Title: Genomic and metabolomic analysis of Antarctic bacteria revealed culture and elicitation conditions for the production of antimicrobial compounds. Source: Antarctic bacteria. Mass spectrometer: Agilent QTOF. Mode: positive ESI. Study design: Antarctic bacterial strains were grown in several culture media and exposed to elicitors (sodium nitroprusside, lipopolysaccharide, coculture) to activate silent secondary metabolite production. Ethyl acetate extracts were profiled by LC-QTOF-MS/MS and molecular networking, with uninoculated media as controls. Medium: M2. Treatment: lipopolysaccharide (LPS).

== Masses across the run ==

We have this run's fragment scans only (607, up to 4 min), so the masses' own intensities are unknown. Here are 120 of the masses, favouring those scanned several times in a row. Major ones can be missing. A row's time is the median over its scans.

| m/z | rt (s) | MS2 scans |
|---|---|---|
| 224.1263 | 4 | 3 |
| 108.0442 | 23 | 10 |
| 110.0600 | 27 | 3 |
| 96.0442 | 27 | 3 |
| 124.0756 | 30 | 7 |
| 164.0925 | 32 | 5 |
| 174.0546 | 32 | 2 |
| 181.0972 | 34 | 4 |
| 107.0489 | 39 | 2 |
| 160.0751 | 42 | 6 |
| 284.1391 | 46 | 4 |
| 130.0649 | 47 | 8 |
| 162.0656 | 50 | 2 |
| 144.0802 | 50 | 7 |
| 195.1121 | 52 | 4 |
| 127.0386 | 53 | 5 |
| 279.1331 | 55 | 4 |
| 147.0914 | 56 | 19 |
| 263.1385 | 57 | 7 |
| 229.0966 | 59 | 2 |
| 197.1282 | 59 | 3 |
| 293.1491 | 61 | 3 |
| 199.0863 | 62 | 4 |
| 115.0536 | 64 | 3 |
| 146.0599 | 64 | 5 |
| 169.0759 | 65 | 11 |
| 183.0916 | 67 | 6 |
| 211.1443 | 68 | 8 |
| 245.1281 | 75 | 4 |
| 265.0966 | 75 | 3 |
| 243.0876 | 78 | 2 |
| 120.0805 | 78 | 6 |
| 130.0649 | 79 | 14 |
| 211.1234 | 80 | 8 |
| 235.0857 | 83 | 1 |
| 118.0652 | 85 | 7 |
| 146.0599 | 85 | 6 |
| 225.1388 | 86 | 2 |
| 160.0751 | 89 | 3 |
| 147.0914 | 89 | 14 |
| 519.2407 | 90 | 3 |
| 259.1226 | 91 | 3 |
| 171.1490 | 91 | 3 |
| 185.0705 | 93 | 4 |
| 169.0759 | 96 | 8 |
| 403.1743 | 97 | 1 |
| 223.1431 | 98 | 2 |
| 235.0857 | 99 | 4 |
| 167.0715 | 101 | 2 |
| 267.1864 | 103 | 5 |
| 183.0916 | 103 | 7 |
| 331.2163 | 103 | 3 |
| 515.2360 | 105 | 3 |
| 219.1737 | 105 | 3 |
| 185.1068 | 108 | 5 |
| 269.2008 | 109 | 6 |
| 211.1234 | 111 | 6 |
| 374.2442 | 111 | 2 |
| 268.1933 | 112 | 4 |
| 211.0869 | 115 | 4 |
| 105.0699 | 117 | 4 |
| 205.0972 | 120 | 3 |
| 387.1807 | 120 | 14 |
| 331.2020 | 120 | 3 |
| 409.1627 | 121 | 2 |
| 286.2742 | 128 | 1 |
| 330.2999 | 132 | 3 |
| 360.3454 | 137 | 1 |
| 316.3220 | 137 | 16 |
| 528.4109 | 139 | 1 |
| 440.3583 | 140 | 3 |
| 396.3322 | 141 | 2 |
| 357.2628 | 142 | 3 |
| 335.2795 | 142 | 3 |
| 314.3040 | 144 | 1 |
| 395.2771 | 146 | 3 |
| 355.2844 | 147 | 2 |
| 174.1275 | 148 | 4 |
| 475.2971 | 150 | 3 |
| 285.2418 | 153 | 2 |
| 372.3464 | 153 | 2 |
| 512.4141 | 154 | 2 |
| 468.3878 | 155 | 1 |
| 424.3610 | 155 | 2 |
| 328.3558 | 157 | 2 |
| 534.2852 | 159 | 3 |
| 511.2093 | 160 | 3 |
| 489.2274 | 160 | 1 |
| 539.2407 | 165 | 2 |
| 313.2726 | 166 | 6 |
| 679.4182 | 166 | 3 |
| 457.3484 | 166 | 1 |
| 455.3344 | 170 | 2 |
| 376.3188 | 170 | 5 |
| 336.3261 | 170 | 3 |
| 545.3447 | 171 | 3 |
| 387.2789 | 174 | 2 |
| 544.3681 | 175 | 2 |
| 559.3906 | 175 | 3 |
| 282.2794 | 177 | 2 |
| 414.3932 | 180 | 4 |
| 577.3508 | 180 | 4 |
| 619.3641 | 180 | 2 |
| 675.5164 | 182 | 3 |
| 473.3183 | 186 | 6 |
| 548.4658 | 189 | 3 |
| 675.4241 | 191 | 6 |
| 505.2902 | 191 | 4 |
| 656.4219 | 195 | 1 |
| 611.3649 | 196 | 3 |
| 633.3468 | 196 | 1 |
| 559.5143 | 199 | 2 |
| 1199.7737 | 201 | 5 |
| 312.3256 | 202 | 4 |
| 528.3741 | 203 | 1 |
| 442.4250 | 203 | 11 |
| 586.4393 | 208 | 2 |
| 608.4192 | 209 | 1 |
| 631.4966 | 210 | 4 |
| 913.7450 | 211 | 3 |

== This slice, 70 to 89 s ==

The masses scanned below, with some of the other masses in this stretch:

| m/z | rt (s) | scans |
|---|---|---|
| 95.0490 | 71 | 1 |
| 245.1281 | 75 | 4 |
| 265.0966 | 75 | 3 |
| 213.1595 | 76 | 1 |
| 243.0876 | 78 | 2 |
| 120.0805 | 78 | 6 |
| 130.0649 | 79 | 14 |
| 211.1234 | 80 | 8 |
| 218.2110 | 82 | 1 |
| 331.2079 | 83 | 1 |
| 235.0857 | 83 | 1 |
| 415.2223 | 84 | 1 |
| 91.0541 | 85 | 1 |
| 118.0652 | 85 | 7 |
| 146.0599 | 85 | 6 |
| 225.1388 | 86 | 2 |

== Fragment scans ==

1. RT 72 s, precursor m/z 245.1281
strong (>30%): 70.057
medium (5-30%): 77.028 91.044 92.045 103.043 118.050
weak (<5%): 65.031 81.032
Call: The ion is C14H17N2O2+. A better scan would help confirm this. Some main peaks are unassigned, so the spectrum may be mixed.

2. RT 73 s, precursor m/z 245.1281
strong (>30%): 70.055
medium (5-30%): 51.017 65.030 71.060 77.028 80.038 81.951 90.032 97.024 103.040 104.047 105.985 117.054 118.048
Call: Best ion formula, uncertain: C14H17N2O2+. A better scan would help confirm this. Some main peaks are unassigned, so the spectrum may be mixed.

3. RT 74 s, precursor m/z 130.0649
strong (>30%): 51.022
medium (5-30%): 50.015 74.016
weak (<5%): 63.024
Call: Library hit: Quinoline; C9H7N; [M+H]+; c1ccc2ncccc2c1.
Fragment ions:
- 51.022 C4H3+ (C5H5N lost)
- 63.024 C5H3+ (C4H5N lost)

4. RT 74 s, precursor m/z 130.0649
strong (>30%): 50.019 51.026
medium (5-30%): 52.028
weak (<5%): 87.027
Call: The ion is C9H8N+. Some main peaks are unassigned, so the spectrum may be mixed.

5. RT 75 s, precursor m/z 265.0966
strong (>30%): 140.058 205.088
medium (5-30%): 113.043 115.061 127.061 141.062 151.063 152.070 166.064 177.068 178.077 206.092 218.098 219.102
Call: C16H13N2O2+; most likely C16H12N2O2 as [M+H]+. No structure assigned. A better scan would help confirm this.
Fragment ions:
- 166.064 C12H8N+ (C4H5NO2 lost)
- 177.068 C14H9+ (C2H4N2O2 lost)

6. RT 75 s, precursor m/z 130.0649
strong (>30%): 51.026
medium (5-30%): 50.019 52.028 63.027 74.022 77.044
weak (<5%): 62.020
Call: The ion is C9H8N+. Some main peaks are unassigned, so the spectrum may be mixed.

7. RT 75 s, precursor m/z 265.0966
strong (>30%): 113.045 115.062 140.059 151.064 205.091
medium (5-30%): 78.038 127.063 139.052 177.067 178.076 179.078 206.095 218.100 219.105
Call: Best ion formula, uncertain: C16H13N2O2+. A better scan would help confirm this.

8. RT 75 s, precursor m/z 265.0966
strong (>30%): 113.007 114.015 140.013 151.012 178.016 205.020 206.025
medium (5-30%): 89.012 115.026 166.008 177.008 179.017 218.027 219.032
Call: Best ion formula, uncertain: C16H13N2O2+. A better scan would help confirm this. Some main peaks are unassigned, so the spectrum may be mixed.

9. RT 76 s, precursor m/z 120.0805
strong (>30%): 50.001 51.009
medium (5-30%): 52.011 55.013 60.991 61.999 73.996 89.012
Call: The ion is C8H10N+.
Fragment ions:
- 50.001 C3N+ (C5H10 lost)

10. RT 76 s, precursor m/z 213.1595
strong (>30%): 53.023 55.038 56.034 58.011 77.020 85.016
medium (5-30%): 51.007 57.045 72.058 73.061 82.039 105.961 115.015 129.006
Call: Best ion formula, uncertain: C11H21N2O2+. A better scan would help confirm this. Some main peaks are unassigned, so the spectrum may be mixed.

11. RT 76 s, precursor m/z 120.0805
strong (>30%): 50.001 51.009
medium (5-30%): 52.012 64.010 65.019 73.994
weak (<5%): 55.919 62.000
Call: The ion is C8H10N+.
Fragment ions:
- 50.001 C3N+ (C5H10 lost)

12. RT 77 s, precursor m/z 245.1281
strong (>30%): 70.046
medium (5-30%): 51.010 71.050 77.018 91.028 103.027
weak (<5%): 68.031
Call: Best ion formula, uncertain: C14H17N2O2+. A better scan would help confirm this. Some main peaks are unassigned, so the spectrum may be mixed.

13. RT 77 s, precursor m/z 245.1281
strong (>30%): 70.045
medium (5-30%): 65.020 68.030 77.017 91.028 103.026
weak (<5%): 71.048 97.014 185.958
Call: Best ion formula, uncertain: C14H17N2O2+. A better scan would help confirm this. Some main peaks are unassigned, so the spectrum may be mixed.

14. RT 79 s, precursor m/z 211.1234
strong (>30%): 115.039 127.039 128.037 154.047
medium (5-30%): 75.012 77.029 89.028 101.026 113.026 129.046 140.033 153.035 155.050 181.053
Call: Best ion formula, uncertain: C14H15N2+. A better scan would help confirm this. Some main peaks are unassigned, so the spectrum may be mixed.

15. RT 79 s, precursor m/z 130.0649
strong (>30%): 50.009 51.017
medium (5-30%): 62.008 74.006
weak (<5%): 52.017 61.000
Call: Best ion formula, uncertain: C9H8N+. Some main peaks are unassigned, so the spectrum may be mixed.

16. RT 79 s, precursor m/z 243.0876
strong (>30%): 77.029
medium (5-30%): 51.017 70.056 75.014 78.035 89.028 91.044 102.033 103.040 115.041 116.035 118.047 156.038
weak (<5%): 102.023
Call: The ion is C12H11N4O2+. A better scan would help confirm this. Some main peaks are unassigned, so the spectrum may be mixed.

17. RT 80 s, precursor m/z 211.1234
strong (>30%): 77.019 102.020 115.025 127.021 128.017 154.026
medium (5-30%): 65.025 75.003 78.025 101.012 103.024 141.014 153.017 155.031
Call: The ion is C14H15N2+. A better scan would help confirm this. Some main peaks are unassigned, so the spectrum may be mixed.

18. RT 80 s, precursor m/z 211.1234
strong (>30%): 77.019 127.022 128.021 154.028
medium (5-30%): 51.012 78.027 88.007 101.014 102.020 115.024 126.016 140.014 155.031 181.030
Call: The ion is C14H15N2+. A better scan would help confirm this. Some main peaks are unassigned, so the spectrum may be mixed.

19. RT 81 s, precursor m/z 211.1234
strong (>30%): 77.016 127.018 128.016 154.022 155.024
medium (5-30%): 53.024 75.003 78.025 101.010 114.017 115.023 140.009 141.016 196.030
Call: The ion is C14H15N2+. A better scan would help confirm this. Some main peaks are unassigned, so the spectrum may be mixed.

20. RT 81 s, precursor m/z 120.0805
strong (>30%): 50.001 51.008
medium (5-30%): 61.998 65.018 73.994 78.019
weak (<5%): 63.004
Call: Best ion formula, uncertain: C8H10N+. A better scan would help confirm this. Some main peaks are unassigned, so the spectrum may be mixed.

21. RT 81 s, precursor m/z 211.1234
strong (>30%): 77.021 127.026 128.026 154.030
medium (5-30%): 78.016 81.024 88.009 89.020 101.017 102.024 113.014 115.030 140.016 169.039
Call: Best ion formula, uncertain: C14H15N2+. A better scan would help confirm this. Some main peaks are unassigned, so the spectrum may be mixed.

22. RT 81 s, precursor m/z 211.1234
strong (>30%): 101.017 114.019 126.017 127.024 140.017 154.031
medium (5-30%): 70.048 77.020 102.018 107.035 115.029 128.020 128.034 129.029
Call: The ion is C14H15N2+. A better scan would help confirm this. Some main peaks are unassigned, so the spectrum may be mixed.

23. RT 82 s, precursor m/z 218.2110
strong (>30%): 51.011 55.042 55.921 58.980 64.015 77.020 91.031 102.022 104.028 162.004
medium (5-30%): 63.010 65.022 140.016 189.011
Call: Best ion formula, uncertain: C12H28NO2+. A better scan would help confirm this. Some main peaks are unassigned, so the spectrum may be mixed.

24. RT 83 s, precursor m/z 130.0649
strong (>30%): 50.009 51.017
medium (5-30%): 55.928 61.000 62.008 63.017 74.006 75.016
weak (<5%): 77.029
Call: Best ion formula, uncertain: C9H8N+. Some main peaks are unassigned, so the spectrum may be mixed.

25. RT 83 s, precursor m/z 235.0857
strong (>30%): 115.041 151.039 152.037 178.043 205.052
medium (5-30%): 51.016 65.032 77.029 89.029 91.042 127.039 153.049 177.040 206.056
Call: The ion is C15H11N2O+. A better scan would help confirm this.

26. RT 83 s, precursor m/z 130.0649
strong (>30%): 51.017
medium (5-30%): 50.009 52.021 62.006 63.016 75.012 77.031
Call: Best ion formula, uncertain: C9H8N+. Some main peaks are unassigned, so the spectrum may be mixed.

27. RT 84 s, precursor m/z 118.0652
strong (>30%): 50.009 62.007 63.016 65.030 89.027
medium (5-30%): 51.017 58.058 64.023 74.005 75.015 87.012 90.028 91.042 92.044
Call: Best ion formula, uncertain: C8H8N+. Some main peaks are unassigned, so the spectrum may be mixed.

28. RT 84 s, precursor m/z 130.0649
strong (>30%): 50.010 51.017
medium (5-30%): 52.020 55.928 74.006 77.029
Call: Best ion formula, uncertain: C9H8N+. Some main peaks are unassigned, so the spectrum may be mixed.

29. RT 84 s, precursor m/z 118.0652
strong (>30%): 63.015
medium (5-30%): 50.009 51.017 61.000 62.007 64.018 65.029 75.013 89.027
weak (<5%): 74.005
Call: Best ion formula, uncertain: C8H8N+. Some main peaks are unassigned, so the spectrum may be mixed.

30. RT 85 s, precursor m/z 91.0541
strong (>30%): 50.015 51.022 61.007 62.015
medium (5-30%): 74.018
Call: The ion is C7H7+. A better scan would help confirm this.
Fragment ions:
- 51.022 C4H3+ (C3H4 lost)

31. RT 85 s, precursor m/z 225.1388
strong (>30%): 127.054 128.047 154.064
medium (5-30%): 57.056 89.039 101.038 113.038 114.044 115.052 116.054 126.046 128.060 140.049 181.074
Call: C15H17N2+; most likely C15H16N2 as [M+H]+. No structure assigned.
Fragment ions:
- 89.039 C7H5+ (C8H12N2 lost)
- 101.038 C8H5+ (C7H12N2 lost)
- 113.038 C9H5+ (C6H12N2 lost)
- 127.054 C10H7+ (C5H10N2 lost)
- 128.047 C9H6N+ (C6H11N lost)
- 140.049 C10H6N+ (C5H11N lost)
- 154.064 C11H8N+ (C4H9N lost)
- 181.074 C12H9N2+ (C3H8 lost)
Ranked candidates for C15H16N2 [M+H]+:
- 1-butyl-9H-pyrido[3,4-b]indole, CCCCc1nccc2c1[nH]c1ccccc12: 23%
- 1-(2-methylpropyl)-9H-pyrido[3,4-b]indole, CC(C)Cc1nccc2c1[nH]c1ccccc12: 17%
- none of these: 60%

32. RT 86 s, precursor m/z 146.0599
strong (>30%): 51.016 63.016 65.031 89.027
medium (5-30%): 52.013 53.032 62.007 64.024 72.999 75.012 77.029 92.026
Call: The ion is C9H8NO+. A better scan would help confirm this. Some main peaks are unassigned, so the spectrum may be mixed.

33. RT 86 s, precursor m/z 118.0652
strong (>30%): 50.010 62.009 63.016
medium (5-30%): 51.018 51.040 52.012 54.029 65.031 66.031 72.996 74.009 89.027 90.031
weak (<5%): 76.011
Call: Best ion formula, uncertain: C8H8N+. Some main peaks are unassigned, so the spectrum may be mixed.

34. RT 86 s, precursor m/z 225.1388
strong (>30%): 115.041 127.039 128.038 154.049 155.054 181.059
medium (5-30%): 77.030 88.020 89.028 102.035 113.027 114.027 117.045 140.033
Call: The ion is C15H17N2+. A better scan would help confirm this. Some main peaks are unassigned, so the spectrum may be mixed.

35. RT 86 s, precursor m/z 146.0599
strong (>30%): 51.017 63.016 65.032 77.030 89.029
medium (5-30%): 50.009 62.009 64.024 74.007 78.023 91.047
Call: The ion is C9H8NO+. A better scan would help confirm this. Some main peaks are unassigned, so the spectrum may be mixed.

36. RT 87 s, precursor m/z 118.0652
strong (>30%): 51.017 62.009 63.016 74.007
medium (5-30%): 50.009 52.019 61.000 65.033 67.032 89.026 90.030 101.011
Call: Best ion formula, uncertain: C8H8N+. Some main peaks are unassigned, so the spectrum may be mixed.

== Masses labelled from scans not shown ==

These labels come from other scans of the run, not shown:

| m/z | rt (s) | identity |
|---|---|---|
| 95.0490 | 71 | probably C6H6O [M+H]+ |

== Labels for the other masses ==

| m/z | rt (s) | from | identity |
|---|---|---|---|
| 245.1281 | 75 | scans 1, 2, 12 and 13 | probably C14H17N2O2+ (the spectrum may be mixed) |
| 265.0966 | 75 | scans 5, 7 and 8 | probably C16H12N2O2 [M+H]+ |
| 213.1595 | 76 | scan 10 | tentatively C11H21N2O2+ (the spectrum may be mixed) |
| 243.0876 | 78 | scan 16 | probably C12H11N4O2+ (the spectrum may be mixed) |
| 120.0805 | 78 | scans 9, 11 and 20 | C8H10N+ |
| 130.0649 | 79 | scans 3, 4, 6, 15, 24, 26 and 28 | putatively Quinoline, C9H7N [M+H]+ |
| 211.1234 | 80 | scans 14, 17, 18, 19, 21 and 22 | tentatively C14H15N2+ (the spectrum may be mixed) |
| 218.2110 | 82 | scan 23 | tentatively C12H28NO2+ (the spectrum may be mixed) |
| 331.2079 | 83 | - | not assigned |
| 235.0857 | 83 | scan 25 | probably C15H11N2O+ |
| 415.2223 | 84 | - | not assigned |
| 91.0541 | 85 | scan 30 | probably C7H7+ |
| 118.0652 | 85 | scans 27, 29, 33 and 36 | tentatively C8H8N+ (the spectrum may be mixed) |
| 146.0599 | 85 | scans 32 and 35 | probably C9H8NO+ (the spectrum may be mixed) |
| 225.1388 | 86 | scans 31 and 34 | probably C15H16N2 [M+H]+ |